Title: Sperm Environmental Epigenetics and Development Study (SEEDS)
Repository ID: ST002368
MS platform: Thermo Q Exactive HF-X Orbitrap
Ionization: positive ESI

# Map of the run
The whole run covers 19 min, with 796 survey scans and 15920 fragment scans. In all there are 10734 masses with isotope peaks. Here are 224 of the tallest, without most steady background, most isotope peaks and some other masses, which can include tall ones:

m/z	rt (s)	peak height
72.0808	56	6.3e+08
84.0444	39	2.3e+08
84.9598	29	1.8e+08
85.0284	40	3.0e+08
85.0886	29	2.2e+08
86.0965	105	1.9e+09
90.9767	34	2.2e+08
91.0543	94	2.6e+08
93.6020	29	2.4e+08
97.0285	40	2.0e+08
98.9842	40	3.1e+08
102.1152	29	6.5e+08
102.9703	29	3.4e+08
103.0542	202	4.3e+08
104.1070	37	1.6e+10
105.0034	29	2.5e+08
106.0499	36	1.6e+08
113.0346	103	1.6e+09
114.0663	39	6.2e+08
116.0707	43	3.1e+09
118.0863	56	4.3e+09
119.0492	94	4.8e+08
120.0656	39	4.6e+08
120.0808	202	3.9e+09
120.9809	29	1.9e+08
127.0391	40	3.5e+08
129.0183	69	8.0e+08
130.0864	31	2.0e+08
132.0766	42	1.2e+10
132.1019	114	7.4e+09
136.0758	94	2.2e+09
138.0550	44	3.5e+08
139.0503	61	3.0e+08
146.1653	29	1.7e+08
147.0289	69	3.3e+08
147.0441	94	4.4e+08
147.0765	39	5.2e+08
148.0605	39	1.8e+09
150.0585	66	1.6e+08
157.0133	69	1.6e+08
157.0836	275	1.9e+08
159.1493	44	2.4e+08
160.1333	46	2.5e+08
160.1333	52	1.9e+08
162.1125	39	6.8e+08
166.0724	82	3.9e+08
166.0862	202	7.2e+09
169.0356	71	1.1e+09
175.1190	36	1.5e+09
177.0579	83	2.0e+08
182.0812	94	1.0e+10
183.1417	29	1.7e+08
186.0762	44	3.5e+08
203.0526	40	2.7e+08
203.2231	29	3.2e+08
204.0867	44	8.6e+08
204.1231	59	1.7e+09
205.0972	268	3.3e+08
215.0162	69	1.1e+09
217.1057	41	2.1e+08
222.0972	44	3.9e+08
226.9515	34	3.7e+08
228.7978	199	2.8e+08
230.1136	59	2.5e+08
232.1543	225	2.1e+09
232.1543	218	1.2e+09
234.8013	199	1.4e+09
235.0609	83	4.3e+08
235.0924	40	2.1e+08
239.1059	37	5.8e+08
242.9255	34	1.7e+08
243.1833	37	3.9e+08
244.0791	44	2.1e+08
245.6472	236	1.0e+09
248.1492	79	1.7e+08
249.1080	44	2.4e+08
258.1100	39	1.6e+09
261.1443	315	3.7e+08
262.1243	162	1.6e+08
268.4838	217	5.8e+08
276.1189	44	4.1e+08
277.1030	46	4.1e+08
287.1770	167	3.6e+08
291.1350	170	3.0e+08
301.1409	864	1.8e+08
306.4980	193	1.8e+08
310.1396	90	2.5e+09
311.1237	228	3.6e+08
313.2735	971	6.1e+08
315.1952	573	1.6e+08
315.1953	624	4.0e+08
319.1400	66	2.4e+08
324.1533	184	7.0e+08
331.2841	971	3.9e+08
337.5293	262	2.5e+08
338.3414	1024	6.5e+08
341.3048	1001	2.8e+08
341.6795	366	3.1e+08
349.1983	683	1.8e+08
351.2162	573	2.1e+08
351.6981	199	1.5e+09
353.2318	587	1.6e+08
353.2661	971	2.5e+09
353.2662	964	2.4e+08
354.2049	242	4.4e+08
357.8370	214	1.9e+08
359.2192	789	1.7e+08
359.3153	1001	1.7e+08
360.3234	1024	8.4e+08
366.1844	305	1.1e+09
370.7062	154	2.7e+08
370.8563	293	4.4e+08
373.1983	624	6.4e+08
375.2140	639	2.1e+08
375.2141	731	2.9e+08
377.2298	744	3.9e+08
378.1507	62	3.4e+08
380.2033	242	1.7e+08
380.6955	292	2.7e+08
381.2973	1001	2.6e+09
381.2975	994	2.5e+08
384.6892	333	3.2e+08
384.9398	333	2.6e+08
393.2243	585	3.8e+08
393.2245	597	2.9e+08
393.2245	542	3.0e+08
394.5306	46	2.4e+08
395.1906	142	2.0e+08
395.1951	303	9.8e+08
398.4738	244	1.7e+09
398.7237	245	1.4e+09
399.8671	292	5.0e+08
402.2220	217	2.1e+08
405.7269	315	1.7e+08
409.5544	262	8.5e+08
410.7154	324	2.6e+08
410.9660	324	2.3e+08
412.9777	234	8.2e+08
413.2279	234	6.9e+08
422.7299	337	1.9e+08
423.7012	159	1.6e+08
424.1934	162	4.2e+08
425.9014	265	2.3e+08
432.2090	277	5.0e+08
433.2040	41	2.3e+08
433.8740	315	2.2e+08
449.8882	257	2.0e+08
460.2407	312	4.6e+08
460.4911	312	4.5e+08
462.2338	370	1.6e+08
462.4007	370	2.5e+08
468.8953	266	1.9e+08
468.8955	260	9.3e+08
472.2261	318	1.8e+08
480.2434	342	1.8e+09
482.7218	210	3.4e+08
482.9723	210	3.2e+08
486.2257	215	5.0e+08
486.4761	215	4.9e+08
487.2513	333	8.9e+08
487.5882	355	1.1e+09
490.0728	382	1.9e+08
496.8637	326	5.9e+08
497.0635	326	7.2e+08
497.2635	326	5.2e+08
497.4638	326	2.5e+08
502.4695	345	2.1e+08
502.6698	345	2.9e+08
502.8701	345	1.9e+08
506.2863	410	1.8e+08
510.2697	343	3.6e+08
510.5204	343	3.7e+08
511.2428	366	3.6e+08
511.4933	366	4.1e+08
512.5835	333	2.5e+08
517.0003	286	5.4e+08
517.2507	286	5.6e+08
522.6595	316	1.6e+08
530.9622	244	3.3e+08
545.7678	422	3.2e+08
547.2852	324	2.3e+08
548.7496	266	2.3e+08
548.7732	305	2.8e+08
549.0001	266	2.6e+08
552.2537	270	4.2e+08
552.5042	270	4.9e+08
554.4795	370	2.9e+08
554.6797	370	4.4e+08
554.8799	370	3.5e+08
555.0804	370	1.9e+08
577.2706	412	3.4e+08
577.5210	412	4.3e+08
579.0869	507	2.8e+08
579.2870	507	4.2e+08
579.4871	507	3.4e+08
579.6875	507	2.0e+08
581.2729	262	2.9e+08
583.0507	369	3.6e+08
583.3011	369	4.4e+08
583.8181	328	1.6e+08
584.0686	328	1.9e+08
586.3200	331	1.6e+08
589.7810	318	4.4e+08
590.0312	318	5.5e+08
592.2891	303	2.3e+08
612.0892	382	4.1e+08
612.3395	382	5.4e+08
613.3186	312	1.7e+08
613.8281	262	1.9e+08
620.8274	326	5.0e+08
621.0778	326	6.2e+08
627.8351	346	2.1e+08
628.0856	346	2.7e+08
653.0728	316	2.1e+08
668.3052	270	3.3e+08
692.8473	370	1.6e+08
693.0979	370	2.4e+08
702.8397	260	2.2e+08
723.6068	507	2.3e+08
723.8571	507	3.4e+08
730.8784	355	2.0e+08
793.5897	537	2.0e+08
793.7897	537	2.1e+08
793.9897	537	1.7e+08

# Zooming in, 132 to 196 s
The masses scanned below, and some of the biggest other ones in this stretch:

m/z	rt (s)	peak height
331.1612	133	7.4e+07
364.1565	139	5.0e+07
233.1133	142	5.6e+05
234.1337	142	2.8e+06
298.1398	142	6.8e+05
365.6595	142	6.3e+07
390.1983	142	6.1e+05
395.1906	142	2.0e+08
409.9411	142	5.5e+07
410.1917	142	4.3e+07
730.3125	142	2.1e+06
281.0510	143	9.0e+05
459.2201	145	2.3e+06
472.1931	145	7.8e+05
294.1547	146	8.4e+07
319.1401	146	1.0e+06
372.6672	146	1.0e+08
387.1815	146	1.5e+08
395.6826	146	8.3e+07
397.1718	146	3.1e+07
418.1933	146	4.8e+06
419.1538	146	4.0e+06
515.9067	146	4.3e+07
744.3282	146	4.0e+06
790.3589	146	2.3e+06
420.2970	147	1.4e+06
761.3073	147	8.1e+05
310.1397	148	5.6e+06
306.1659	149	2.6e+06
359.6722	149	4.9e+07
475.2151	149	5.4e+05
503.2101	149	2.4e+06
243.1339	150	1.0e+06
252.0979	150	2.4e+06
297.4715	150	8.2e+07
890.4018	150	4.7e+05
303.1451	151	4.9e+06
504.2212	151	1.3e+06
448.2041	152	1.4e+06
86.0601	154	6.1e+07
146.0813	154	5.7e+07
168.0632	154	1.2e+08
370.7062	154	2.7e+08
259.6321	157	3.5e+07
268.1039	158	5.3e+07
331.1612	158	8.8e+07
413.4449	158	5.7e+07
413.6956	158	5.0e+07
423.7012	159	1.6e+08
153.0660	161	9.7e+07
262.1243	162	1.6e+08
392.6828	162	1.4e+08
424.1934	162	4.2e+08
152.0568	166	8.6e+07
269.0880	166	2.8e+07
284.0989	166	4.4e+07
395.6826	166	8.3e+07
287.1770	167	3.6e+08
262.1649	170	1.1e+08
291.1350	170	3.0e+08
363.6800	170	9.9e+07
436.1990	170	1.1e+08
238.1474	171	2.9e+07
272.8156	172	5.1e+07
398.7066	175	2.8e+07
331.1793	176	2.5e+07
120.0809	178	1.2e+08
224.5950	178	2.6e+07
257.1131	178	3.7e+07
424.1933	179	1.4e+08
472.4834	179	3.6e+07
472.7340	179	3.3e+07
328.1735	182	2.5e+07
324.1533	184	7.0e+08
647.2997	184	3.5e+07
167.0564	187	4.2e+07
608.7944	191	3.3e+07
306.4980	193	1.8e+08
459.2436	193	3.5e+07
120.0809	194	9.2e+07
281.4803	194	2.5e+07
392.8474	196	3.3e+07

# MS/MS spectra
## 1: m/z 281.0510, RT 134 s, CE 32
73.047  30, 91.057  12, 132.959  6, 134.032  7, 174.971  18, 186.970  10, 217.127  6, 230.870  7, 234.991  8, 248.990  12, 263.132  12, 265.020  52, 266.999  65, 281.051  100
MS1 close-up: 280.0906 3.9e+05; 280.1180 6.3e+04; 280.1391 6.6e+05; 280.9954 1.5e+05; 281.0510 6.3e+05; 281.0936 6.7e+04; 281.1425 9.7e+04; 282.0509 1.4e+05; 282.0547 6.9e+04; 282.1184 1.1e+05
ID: Likely siloxane background ion. Estimated probability 0.95.

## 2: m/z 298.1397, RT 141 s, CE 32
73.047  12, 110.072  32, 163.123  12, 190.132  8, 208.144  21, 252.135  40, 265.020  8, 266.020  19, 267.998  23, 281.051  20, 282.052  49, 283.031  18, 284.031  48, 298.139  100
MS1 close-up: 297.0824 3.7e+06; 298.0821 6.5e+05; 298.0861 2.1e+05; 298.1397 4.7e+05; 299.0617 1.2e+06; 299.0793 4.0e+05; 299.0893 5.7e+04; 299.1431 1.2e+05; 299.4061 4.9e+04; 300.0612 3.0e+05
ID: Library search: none. No formula scored well. Precursor loses CH2O2 to 252.135. By mass alone: 163.123 C10H15N2+, 110.072 C5H8N3+. Possible markers: 110.072 (histidine immonium). The spectrum may be mixed.

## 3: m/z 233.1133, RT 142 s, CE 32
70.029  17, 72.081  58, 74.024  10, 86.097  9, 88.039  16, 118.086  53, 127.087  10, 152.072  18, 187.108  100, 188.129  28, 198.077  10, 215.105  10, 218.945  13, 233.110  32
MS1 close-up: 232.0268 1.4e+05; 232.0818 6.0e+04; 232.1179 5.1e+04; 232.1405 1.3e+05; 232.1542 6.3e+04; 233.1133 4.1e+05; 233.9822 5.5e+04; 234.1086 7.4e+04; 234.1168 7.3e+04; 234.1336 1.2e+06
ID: Ion C9H17N2O5+, likely [M+H]+ of C9H16N2O5; structure open. Estimated probability 0.94. Class: Carboxylic acids and derivatives.
Assigned peaks: m/z 70.029 C3H4NO+; m/z 72.081 C4H10N+; m/z 74.024 C2H4NO2+; m/z 86.097 C5H12N+; m/z 88.039 C3H6NO2+; m/z 118.086 C5H12NO2+; m/z 127.087 C6H11N2O+; m/z 187.108 C8H15N2O3+
Possible structures for C9H16N2O5 [M+H]+ (probability): Aspartyl-Valine, CC(C)C(NC(=O)C(N)CC(=O)O)C(=O)O, p=18%; something else, p=82%

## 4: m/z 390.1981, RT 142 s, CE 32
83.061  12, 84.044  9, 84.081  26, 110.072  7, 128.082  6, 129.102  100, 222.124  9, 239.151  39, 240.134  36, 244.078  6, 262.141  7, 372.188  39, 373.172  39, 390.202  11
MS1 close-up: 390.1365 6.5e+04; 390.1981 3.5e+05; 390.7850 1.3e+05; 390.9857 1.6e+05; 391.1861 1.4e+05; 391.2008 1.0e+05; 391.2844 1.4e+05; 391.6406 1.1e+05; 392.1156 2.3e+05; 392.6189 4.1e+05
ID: Ion C15H28N5O7+, likely [M+H]+ of C15H27N5O7; structure open. Estimated probability 1.00. Class: Polypeptides.
Assigned peaks: m/z 83.061 C4H7N2+; m/z 84.044 C4H6NO+; m/z 84.081 C5H10N+; m/z 110.072 C5H8N3+; m/z 128.082 C5H10N3O+; m/z 129.102 C6H13N2O+; m/z 222.124 C11H16N3O2+; m/z 239.151 C11H19N4O2+; m/z 240.134 C11H18N3O3+; m/z 262.141 C10H20N3O5+; m/z 372.188 C15H26N5O6+; m/z 373.172 C15H25N4O7+; m/z 390.202 C15H28N5O7+ (precursor)
Possible structures for C15H27N5O7 [M+H]+ (probability): Gln-Lys-Asp, NCCCCC(NC(=O)C(N)CCC(N)=O)C(=O)NC(CC(=O)O)C(=O)O, p=48%; something else, p=52%

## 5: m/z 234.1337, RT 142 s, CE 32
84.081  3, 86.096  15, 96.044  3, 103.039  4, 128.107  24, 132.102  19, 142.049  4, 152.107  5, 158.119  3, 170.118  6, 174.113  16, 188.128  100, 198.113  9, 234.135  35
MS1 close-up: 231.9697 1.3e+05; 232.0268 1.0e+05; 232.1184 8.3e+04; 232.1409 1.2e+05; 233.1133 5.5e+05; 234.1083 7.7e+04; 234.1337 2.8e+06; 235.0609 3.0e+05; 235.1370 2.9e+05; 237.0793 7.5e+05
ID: Ion C10H20NO5+, likely [M+H]+ of C10H19NO5; structure open. Estimated probability 0.97. Class: Carboxylic acids and derivatives.
Assigned peaks: m/z 86.096 C5H12N+; m/z 128.107 C7H14NO+; m/z 132.102 C6H14NO2+; m/z 152.107 C9H14NO+; m/z 170.118 C9H16NO2+; m/z 174.113 C8H16NO3+; m/z 188.128 C9H18NO3+; m/z 198.113 C10H16NO3+; m/z 234.135 C10H20NO5+ (precursor)
Possible structures for C10H19NO5 [M+H]+ (probability): CC(C)CC(NCC(O)CC(=O)O)C(=O)O (in silico), p=16%; CC(C)CC(NCCC(O)C(=O)O)C(=O)O, p=11%; something else, p=73%

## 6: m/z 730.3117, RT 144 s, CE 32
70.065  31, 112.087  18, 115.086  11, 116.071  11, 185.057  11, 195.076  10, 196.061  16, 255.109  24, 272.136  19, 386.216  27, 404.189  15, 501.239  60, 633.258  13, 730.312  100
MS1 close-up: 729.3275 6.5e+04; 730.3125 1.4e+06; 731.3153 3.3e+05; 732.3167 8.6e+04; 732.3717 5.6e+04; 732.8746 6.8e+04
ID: Ion C27H44N11O13+, likely [M+H]+ of C27H43N11O13; structure open. Estimated probability 0.97. Class: Peptidomimetics.
Assigned peaks: m/z 70.065 C4H8N+; m/z 112.087 C5H10N3+; m/z 115.086 C5H11N2O+; m/z 116.071 C5H10NO2+; m/z 195.076 C9H11N2O3+; m/z 196.061 C9H10NO4+; m/z 255.109 C10H15N4O4+; m/z 386.216 C15H28N7O5+; m/z 501.239 C14H33N10O10+; m/z 633.258 C22H37N10O12+; m/z 730.312 C27H44N11O13+ (precursor)
Possible structures for C27H43N11O13 [M+H]+ (probability): N=C(N)NCCCC(NC(=O)C(CC(=O)O)NC(=O)C(CC(=O)O)NC(=O)C(N)CC(N)=O)C(=O)NC(CC(N)=O)C(=O)N1CCCC1C(=O)O (in silico), p=11%; something else, p=89%

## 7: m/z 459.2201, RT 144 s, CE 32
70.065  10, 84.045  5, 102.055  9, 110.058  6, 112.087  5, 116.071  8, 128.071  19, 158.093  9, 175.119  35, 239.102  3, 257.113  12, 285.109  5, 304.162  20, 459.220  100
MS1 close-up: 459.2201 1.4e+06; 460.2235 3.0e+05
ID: Ion C18H31N6O8+, likely [M+H]+ of C18H30N6O8; structure open. Estimated probability 0.88.
Assigned peaks: m/z 70.065 C4H8N+; m/z 84.045 C4H6NO+; m/z 102.055 C4H8NO2+; m/z 110.058 C4H6N4+•; m/z 112.087 C5H10N3+; m/z 116.071 C5H10NO2+; m/z 128.071 C6H10NO2+; m/z 158.093 C6H12N3O2+; m/z 175.119 C6H15N4O2+; m/z 239.102 C11H15N2O4+; m/z 257.113 C11H17N2O5+; m/z 285.109 C12H17N2O6+; m/z 304.162 C11H22N5O5+; m/z 459.220 C18H31N6O8+ (precursor)

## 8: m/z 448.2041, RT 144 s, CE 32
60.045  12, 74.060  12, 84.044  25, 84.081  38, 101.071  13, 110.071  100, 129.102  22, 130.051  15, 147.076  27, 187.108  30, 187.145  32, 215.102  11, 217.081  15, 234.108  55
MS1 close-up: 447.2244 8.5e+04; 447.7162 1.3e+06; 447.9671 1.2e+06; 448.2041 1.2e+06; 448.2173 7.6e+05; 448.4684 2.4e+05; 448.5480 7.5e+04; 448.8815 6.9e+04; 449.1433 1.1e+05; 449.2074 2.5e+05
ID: Ion C17H30N5O9+, likely [M+H]+ of C17H29N5O9; structure open. Estimated probability 0.97. Class: Polypeptides.
Assigned peaks: m/z 60.045 C2H6NO+; m/z 74.060 C3H8NO+; m/z 84.044 C4H6NO+; m/z 84.081 C5H10N+; m/z 101.071 C4H9N2O+; m/z 110.071 C5H8N3+; m/z 129.102 C6H13N2O+; m/z 130.051 C5H8NO3+; m/z 147.076 C5H11N2O3+; m/z 187.108 C8H15N2O3+; m/z 187.145 C9H19N2O2+; m/z 217.081 C8H13N2O5+; m/z 234.108 C8H16N3O5+
Possible structures for C17H29N5O9 [M+H]+ (probability): CC(C)C(NC(=O)C(N)CC(=O)O)C(=O)NC(CO)C(=O)NC(CCC(N)=O)C(=O)O (in silico), p=15%; something else, p=85%

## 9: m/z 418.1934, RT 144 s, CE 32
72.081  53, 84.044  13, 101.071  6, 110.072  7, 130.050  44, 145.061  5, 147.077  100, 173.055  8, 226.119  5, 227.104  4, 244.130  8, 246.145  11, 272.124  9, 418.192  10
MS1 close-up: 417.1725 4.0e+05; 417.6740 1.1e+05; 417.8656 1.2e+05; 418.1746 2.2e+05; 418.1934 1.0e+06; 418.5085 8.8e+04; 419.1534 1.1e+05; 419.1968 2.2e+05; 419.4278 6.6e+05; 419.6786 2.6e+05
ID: Ion C16H28N5O8+, likely [M+H]+ of C16H27N5O8; structure open. Estimated probability 1.00.
Assigned peaks: m/z 72.081 C4H10N+; m/z 84.044 C4H6NO+; m/z 101.071 C4H9N2O+; m/z 110.072 C5H8N3+; m/z 130.050 C5H8NO3+; m/z 145.061 C5H9N2O3+; m/z 147.077 C5H11N2O3+; m/z 226.119 C10H16N3O3+; m/z 244.130 C10H18N3O4+; m/z 246.145 C10H20N3O4+; m/z 272.124 C11H18N3O5+; m/z 418.192 C16H28N5O8+ (precursor)
Possible structures for C16H27N5O8 [M+H]+ (probability): CC(C)C(NC(=O)CNC(=O)C(N)CC(=O)O)C(=O)NC(CCC(N)=O)C(=O)O (in silico), p=7%; CC(C)C(NC(=O)C(CC(=O)O)NC(=O)CN)C(=O)NC(CCC(N)=O)C(=O)O (in silico), p=6%; something else, p=87%

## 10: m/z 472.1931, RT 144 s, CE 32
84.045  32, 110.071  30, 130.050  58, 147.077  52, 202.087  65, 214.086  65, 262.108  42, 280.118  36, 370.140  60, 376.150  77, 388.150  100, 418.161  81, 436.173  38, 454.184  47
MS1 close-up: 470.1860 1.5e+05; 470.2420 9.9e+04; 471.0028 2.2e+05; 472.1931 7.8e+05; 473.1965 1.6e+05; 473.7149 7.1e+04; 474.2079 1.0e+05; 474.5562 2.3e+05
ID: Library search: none. Tentative formulas, best first: C20H30N3O10+, score 0.73. The first would be C20H29N3O10 as [M+H]+. If C20H30N3O10+: assigned ions: 454.184 C20H28N3O9+, 436.173 C20H26N3O8+, 418.161 C20H24N3O7+, 388.150 C19H22N3O6+, 376.150 C18H22N3O6+, 370.140 C19H20N3O5+, 280.118 C14H18NO5+, 262.108 C14H16NO4+, 214.086 C13H12NO2+, 202.087 C12H12NO2+, 147.077 C5H11N2O3+, 130.050 C5H8NO3+, 110.071 C5H8N3+, 84.045 C4H6NO+. Precursor loses H2O to 454.184, 2 H2O to 436.173, 3 H2O to 418.161.

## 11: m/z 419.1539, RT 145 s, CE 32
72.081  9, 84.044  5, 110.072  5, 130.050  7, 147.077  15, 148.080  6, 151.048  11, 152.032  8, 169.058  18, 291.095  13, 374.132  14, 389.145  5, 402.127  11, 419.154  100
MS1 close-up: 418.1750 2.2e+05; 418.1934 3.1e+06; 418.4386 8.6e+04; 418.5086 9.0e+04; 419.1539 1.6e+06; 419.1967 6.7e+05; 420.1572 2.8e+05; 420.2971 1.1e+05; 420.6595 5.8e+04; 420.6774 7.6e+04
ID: [M+Na]+ of C17H24N4O7; a weak lead is Ser-Tyr-Gln, NC(=O)CCC(NC(=O)C(Cc1ccc(O)cc1)NC(=O)C(N)CO)C(=O)O or something close to it. Estimated probability 0.52. Class: Polypeptides.
Assigned peaks: m/z 72.081 C4H10N+; m/z 84.044 C4H6NO+; m/z 110.072 C5H8N3+; m/z 130.050 C5H8NO3+; m/z 147.077 C5H11N2O3+; m/z 151.048 C5H8N2NaO2+; m/z 152.032 C5H7NNaO3+; m/z 169.058 C5H10N2NaO3+; m/z 291.095 C12H16N2NaO5+; m/z 374.132 C16H21N3NaO6+; m/z 402.127 C17H21N3NaO7+; m/z 419.154 C17H24N4NaO7+ (precursor)
Possible structures for C17H24N4O7 [M+Na]+ (probability): Ser-Tyr-Gln, NC(=O)CCC(NC(=O)C(Cc1ccc(O)cc1)NC(=O)C(N)CO)C(=O)O, p=41%; something else, p=59%

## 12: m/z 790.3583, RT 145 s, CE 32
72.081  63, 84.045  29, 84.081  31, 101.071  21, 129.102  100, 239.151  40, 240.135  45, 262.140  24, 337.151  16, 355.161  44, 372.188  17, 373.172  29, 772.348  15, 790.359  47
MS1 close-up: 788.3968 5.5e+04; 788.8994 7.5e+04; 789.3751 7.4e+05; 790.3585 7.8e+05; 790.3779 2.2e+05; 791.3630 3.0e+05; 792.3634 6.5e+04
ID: Ion C31H52N9O15+, likely [M+H]+ of C31H51N9O15; structure open. Estimated probability 0.94.
Assigned peaks: m/z 72.081 C4H10N+; m/z 84.045 C4H6NO+; m/z 84.081 C5H10N+; m/z 101.071 C4H9N2O+; m/z 129.102 C6H13N2O+; m/z 239.151 C11H19N4O2+; m/z 240.135 C11H18N3O3+; m/z 262.140 C10H20N3O5+; m/z 772.348 C31H50N9O14+; m/z 790.359 C31H52N9O15+ (precursor)

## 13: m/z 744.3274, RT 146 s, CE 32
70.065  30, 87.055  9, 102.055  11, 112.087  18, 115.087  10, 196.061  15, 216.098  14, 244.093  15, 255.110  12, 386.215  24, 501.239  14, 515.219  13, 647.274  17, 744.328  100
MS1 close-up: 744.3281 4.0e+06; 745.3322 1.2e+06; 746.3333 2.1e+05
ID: Ion C28H46N11O13+, likely [M+H]+ of C28H45N11O13; structure open. Estimated probability 0.99. Class: Polypeptides.
Assigned peaks: m/z 70.065 C4H8N+; m/z 87.055 C3H7N2O+; m/z 102.055 C4H8NO2+; m/z 112.087 C5H10N3+; m/z 115.087 C5H11N2O+; m/z 196.061 C9H10NO4+; m/z 216.098 C8H14N3O4+; m/z 244.093 C9H14N3O5+; m/z 501.239 C14H33N10O10+; m/z 515.219 C18H35N4O13+; m/z 647.274 C23H39N10O12+; m/z 744.328 C28H46N11O13+ (precursor)
Possible structures for C28H45N11O13 [M+H]+ (probability): N=C(N)NCCCC(NC(=O)C(CC(=O)O)NC(=O)C(CCC(=O)O)NC(=O)C(N)CC(N)=O)C(=O)NC(CC(N)=O)C(=O)N1CCCC1C(=O)O (in silico), p=13%; something else, p=87%

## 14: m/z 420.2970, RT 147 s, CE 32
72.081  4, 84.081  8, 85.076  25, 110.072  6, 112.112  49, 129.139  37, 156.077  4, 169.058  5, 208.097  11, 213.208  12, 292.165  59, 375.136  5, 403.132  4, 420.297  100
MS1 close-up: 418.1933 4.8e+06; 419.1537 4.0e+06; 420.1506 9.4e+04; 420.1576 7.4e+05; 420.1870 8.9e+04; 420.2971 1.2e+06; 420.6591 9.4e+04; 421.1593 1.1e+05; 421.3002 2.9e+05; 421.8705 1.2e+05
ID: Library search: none. Tentative formulas, best first: C22H38N5O3+, score 0.52. The first would be C22H37N5O3 as [M+H]+. If C22H38N5O3+: peaks explained: 292.165 C15H22N3O3+, 213.208 C11H25N4+, 208.097 C11H14NO3+, 156.077 C6H10N3O2+, 129.139 C7H17N2+, 112.112 C7H14N+, 110.072 C5H8N3+, 85.076 C4H9N2+, 84.081 C5H10N+, 72.081 C4H10N+.

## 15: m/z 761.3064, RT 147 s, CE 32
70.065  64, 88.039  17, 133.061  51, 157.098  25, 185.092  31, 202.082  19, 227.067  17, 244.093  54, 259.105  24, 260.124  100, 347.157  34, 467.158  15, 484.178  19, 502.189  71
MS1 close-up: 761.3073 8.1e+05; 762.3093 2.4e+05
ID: Ion C28H45N10O15+, likely [M+H]+ of C28H44N10O15; structure open. Estimated probability 0.83. Class: Polypeptides.
Assigned peaks: m/z 70.065 C4H8N+; m/z 88.039 C3H6NO2+; m/z 133.061 C4H9N2O3+; m/z 157.098 C7H13N2O2+; m/z 185.092 C8H13N2O3+; m/z 202.082 C7H12N3O4+; m/z 227.067 C9H11N2O5+; m/z 244.093 C9H14N3O5+; m/z 260.124 C10H18N3O5+; m/z 467.158 C11H27N6O14+
Possible structures for C28H44N10O15 [M+H]+ (probability): NC(=O)CCC(NC(=O)C(N)CC(=O)O)C(=O)NCC(=O)NC(CC(N)=O)C(=O)NC(CO)C(=O)N1CCCC1C(=O)NC(CO)C(=O)NCC(=O)O (in silico), p=11%; something else, p=89%

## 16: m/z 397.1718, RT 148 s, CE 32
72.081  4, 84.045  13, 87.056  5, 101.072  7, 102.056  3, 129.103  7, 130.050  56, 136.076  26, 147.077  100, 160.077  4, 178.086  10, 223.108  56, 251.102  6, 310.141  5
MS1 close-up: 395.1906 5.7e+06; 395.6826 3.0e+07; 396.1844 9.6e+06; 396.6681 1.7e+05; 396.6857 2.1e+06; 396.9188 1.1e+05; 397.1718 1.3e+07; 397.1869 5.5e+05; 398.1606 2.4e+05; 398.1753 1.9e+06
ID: Comes out with scan 11, and the two masses fit one molecule, C17H24N4O7, as [M+Na]+ there and [M+H]+ here. [M+H]+ of C17H24N4O7; probably Ser-Tyr-Gln, NC(=O)CCC(NC(=O)C(Cc1ccc(O)cc1)NC(=O)C(N)CO)C(=O)O or a near isomer. Estimated probability 0.71. Class: Polypeptides.
Assigned peaks: m/z 72.081 C4H10N+; m/z 84.045 C4H6NO+; m/z 87.056 C3H7N2O+; m/z 101.072 C4H9N2O+; m/z 129.103 C6H13N2O+; m/z 130.050 C5H8NO3+; m/z 136.076 C8H10NO+; m/z 147.077 C5H11N2O3+; m/z 160.077 C10H10NO+; m/z 178.086 C10H12NO2+; m/z 223.108 C11H15N2O3+; m/z 251.102 C12H15N2O4+

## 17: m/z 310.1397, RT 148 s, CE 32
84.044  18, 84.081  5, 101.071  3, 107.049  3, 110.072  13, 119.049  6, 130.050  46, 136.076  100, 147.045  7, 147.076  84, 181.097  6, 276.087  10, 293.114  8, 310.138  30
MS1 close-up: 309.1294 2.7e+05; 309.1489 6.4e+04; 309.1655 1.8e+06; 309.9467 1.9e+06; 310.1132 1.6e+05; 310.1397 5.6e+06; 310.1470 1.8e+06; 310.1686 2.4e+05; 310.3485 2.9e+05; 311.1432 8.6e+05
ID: [M+H]+ of C14H19N3O5; probably tyrosylglutamine, NC(=O)CCC(NC(=O)C(N)Cc1ccc(O)cc1)C(=O)O or a near isomer. Estimated probability 0.77. Class: Carboxylic acids and derivatives.
Assigned peaks: m/z 84.044 C4H6NO+; m/z 84.081 C5H10N+; m/z 110.072 C5H8N3+; m/z 119.049 C8H7O+; m/z 130.050 C5H8NO3+; m/z 136.076 C8H10NO+; m/z 147.076 C5H11N2O3+; m/z 181.097 C9H13N2O2+; m/z 293.114 C14H17N2O5+; m/z 310.138 C14H20N3O5+ (precursor)

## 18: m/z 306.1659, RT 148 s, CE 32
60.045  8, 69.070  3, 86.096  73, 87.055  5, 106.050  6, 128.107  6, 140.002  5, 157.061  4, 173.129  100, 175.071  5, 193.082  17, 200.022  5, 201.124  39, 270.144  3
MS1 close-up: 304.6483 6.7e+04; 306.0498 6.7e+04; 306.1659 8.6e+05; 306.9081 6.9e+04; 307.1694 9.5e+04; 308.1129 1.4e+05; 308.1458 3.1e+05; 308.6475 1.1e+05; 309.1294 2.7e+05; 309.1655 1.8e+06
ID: Ion C12H24N3O6+, likely [M+H]+ of C12H23N3O6; structure open. Estimated probability 0.98. Class: Polypeptides.
Assigned peaks: m/z 60.045 C2H6NO+; m/z 86.096 C5H12N+; m/z 87.055 C3H7N2O+; m/z 106.050 C3H8NO3+; m/z 128.107 C7H14NO+; m/z 173.129 C8H17N2O2+; m/z 175.071 C6H11N2O4+; m/z 193.082 C6H13N2O5+; m/z 201.124 C9H17N2O3+
Possible structures for C12H23N3O6 [M+H]+ (probability): Ser-Leu-Ser, CC(C)CC(NC(=O)C(N)CO)C(=O)NC(CO)C(=O)O, p=16%; Ser-Ile-Ser, CCC(C)C(NC(=O)C(N)CO)C(=O)NC(CO)C(=O)O, p=4%; something else, p=80%

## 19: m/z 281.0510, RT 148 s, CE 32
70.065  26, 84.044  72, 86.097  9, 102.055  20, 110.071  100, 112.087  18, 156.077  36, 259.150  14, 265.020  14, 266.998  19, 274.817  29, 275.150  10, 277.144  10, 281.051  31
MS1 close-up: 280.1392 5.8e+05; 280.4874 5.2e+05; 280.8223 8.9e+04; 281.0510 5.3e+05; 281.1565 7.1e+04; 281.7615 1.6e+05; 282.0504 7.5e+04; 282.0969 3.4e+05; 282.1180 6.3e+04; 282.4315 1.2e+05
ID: Likely siloxane background ion. A better scan would help confirm this. Estimated probability 0.93. The spectrum may be mixed.

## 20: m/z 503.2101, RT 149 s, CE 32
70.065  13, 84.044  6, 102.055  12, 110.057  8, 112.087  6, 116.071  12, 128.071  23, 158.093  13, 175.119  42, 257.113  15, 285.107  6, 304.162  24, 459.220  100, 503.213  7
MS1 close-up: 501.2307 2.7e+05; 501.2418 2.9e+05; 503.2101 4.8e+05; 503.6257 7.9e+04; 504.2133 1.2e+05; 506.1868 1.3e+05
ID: Ion formula probably C19H31N6O10+. Estimated probability 0.61.
Assigned peaks: m/z 70.065 C4H8N+; m/z 84.044 C4H6NO+; m/z 102.055 C4H8NO2+; m/z 112.087 C5H10N3+; m/z 116.071 C5H10NO2+; m/z 128.071 C6H10NO2+; m/z 158.093 C6H12N3O2+; m/z 175.119 C6H15N4O2+; m/z 257.113 C11H17N2O5+; m/z 304.162 C11H22N5O5+; m/z 459.220 C18H31N6O8+; m/z 503.213 C19H31N6O10+ (precursor)

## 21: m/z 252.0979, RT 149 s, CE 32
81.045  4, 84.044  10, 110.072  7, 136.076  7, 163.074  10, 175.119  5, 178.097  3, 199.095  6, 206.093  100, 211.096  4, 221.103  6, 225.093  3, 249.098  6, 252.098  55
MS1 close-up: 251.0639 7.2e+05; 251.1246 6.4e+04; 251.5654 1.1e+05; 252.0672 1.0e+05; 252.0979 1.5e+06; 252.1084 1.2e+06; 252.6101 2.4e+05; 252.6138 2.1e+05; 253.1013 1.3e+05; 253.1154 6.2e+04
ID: Ion formula probably C11H14N3O4+. Estimated probability 0.81. Class: Carboxylic acids and derivatives. The spectrum may be mixed.
Assigned peaks: m/z 84.044 C4H6NO+; m/z 136.076 C8H10NO+; m/z 206.093 C10H12N3O2+; m/z 252.098 C11H14N3O4+ (precursor)

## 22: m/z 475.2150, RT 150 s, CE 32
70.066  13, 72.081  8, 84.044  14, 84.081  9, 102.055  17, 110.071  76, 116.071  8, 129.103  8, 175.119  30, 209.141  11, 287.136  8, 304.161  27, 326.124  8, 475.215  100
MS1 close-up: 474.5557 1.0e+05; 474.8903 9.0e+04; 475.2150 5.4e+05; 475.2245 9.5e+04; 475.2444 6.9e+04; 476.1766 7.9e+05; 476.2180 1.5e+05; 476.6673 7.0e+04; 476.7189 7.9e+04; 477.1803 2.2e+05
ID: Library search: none. No formula scored well. By mass alone: 129.103 C6H13N2O+, 116.071 C5H10NO2+, 110.071 C5H8N3+, 102.055 C4H8NO2+, 84.081 C5H10N+, 84.044 C4H6NO+, 72.081 C4H10N+, 70.066 C4H8N+. Possible markers: 110.071 (histidine immonium), 84.044 (glutamate or glutamine fragment), 70.066 (proline immonium).

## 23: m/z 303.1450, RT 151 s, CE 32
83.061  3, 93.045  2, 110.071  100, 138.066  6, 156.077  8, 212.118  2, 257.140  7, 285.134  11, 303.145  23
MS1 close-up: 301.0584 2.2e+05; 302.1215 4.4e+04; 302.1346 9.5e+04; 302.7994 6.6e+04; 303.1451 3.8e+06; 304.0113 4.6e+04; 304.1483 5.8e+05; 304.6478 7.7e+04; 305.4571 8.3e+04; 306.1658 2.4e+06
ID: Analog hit: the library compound | O=C(Cc1ccccc1)NC(Cc1cnc[nH]1)C(=O)O | [M+H]+ | delta +29.0265 | +CH3N. That gives C15H18N4O3 ([M+H]+). The link is tentative.
Assigned peaks: m/z 83.061 C4H7N2+; m/z 93.045 C5H5N2+; m/z 110.071 C5H8N3+; m/z 156.077 C6H10N3O2+; m/z 257.140 C14H17N4O+; m/z 285.134 C15H17N4O2+; m/z 303.145 C15H19N4O3+ (precursor)

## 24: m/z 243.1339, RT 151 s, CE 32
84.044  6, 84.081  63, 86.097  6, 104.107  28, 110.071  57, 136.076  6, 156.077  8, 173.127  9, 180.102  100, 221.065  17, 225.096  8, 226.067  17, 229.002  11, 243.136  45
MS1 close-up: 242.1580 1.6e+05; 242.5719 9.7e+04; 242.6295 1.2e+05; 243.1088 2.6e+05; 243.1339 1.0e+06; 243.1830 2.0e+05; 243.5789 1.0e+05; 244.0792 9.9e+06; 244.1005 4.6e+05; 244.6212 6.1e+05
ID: Ion C11H19N2O4+, likely [M+H]+ of C11H18N2O4; structure open. Estimated probability 0.93. Class: Carboxylic acids and derivatives.
Assigned peaks: m/z 84.044 C4H6NO+; m/z 84.081 C5H10N+; m/z 86.097 C5H12N+; m/z 104.107 C5H14NO+; m/z 136.076 C8H10NO+; m/z 180.102 C10H14NO2+; m/z 243.136 C11H19N2O4+ (precursor)

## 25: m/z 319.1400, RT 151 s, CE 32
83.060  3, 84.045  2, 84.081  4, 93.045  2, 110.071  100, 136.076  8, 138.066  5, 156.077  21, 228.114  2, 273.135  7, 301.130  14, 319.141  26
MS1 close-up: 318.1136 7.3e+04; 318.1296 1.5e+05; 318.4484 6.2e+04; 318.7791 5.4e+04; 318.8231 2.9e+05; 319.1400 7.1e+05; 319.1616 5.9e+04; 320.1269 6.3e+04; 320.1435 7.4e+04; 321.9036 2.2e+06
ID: The ion is C15H19N4O4+. Estimated probability 1.00. Class: Carboxylic acids and derivatives.
Assigned peaks: m/z 110.071 C5H8N3+; m/z 136.076 C8H10NO+; m/z 138.066 C6H8N3O+; m/z 156.077 C6H10N3O2+; m/z 273.135 C14H17N4O2+; m/z 301.130 C15H17N4O3+; m/z 319.141 C15H19N4O4+ (precursor)

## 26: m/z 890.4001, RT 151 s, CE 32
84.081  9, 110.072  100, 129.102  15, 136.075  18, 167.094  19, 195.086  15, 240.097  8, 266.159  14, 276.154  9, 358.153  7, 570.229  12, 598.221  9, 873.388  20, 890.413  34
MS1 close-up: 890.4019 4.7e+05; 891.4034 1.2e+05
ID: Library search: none. No formula scored well. By mass alone: 129.102 C6H13N2O+, 110.072 C5H8N3+, 84.081 C5H10N+. Possible markers: 110.072 (histidine immonium).

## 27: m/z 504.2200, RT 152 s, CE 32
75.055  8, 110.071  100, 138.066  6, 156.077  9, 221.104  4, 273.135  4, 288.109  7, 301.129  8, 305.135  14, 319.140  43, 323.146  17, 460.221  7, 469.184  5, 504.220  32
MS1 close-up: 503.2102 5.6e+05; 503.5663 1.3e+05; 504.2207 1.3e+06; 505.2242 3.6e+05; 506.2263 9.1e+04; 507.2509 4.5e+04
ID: Ion C22H30N7O7+, likely [M+H]+ of C22H29N7O7; structure open. Estimated probability 1.00. Class: Polypeptides.
Assigned peaks: m/z 75.055 C2H7N2O+; m/z 110.071 C5H8N3+; m/z 138.066 C6H8N3O+; m/z 156.077 C6H10N3O2+; m/z 319.140 C15H19N4O4+; m/z 323.146 C13H19N6O4+; m/z 469.184 C22H25N6O6+; m/z 504.220 C22H30N7O7+ (precursor)
Possible structures for C22H29N7O7 [M+H]+ (probability): NCC(=O)NC(CCC(N)=O)C(=O)NC(Cc1cnc[nH]1)C(=O)NC(Cc1ccc(O)cc1)C(=O)O (in silico), p=19%; something else, p=81%

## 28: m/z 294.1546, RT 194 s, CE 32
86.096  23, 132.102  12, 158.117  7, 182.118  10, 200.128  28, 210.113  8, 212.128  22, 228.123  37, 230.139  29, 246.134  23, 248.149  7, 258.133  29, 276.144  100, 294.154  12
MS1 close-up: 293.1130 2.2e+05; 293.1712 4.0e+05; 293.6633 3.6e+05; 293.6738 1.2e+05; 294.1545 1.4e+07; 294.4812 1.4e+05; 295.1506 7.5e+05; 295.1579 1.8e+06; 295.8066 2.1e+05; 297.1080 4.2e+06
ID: Ion C12H24NO7+, likely [M+H]+ of C12H23NO7; structure open. Estimated probability 0.98. Class: Carboxylic acids and derivatives.
Assigned peaks: m/z 86.096 C5H12N+; m/z 132.102 C6H14NO2+; m/z 158.117 C8H16NO2+; m/z 182.118 C10H16NO2+; m/z 200.128 C10H18NO3+; m/z 210.113 C11H16NO3+; m/z 212.128 C11H18NO3+; m/z 228.123 C11H18NO4+; m/z 230.139 C11H20NO4+; m/z 246.134 C11H20NO5+; m/z 248.149 C11H22NO5+; m/z 258.133 C12H20NO5+; m/z 276.144 C12H22NO6+; m/z 294.154 C12H24NO7+ (precursor)

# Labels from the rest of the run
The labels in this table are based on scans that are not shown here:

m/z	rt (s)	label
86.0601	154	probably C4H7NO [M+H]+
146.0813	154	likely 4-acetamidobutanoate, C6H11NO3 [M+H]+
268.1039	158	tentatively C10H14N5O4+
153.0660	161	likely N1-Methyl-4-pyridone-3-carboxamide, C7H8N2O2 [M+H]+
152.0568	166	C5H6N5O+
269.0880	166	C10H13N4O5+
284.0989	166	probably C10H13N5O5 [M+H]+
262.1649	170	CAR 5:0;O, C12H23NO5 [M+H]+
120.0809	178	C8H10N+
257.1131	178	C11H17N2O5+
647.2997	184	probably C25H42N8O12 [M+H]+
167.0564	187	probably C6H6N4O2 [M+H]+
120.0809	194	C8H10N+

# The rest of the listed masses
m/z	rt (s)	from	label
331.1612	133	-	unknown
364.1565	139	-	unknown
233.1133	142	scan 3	probably C9H16N2O5 [M+H]+
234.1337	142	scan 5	probably C10H19NO5 [M+H]+
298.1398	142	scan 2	unknown
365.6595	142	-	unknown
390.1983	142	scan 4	probably C15H27N5O7 [M+H]+
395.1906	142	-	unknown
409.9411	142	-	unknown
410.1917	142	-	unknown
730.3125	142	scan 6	probably C27H43N11O13 [M+H]+
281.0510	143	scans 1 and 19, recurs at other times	probably a siloxane background ion (perhaps background, or a peak's tail)
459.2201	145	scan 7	probably C18H30N6O8 [M+H]+
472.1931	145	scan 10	unknown
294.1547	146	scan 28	probably C12H23NO7 [M+H]+
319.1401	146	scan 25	C15H19N4O4+
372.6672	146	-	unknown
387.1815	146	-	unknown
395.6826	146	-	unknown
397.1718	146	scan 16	likely Ser-Tyr-Gln or an isomer, C17H24N4O7 [M+H]+
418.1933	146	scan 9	probably C16H27N5O8 [M+H]+
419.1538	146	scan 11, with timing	probably [M+Na]+ of the molecule that gives 397.1718 (likely Ser-Tyr-Gln or an isomer)
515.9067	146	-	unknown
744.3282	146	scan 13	probably C28H45N11O13 [M+H]+
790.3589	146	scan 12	probably C31H51N9O15 [M+H]+
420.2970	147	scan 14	unknown
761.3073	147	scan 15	probably C28H44N10O15 [M+H]+
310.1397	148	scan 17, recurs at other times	likely tyrosylglutamine or an isomer, C14H19N3O5 [M+H]+ (perhaps background, or a peak's tail)
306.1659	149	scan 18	probably C12H23N3O6 [M+H]+
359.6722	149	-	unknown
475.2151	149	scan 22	unknown
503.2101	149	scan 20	tentatively C19H31N6O10+
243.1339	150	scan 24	probably C11H18N2O4 [M+H]+
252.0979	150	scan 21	tentatively C11H14N3O4+ (the spectrum may be mixed)
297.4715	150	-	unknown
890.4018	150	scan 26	unknown
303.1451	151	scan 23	probably C15H18N4O3 [M+H]+
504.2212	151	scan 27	probably C22H29N7O7 [M+H]+
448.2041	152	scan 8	probably C17H29N5O9 [M+H]+
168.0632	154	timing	probably [M+Na]+ of the molecule that gives 146.0813 (likely 4-acetamidobutanoate)
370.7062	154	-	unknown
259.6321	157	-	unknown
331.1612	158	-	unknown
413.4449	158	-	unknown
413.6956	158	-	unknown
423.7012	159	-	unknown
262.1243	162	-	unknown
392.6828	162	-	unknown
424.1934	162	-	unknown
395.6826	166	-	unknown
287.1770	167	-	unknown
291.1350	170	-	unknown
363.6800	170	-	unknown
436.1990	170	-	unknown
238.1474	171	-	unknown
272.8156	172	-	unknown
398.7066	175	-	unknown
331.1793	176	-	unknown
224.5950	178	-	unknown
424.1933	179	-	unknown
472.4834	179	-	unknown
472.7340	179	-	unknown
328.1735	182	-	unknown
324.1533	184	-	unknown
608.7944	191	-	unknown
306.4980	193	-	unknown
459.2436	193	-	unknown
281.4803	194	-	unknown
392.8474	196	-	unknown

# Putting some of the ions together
- At 146 s, 2 masses probably come from one molecule, likely Ser-Tyr-Gln or an isomer (C17H24N4O7): 397.1718 [M+H]+ and 419.1538 [M+Na]+.
- At 154 s, 2 masses probably come from one molecule, likely 4-acetamidobutanoate (C6H11NO3): 146.0813 [M+H]+ and 168.0632 [M+Na]+.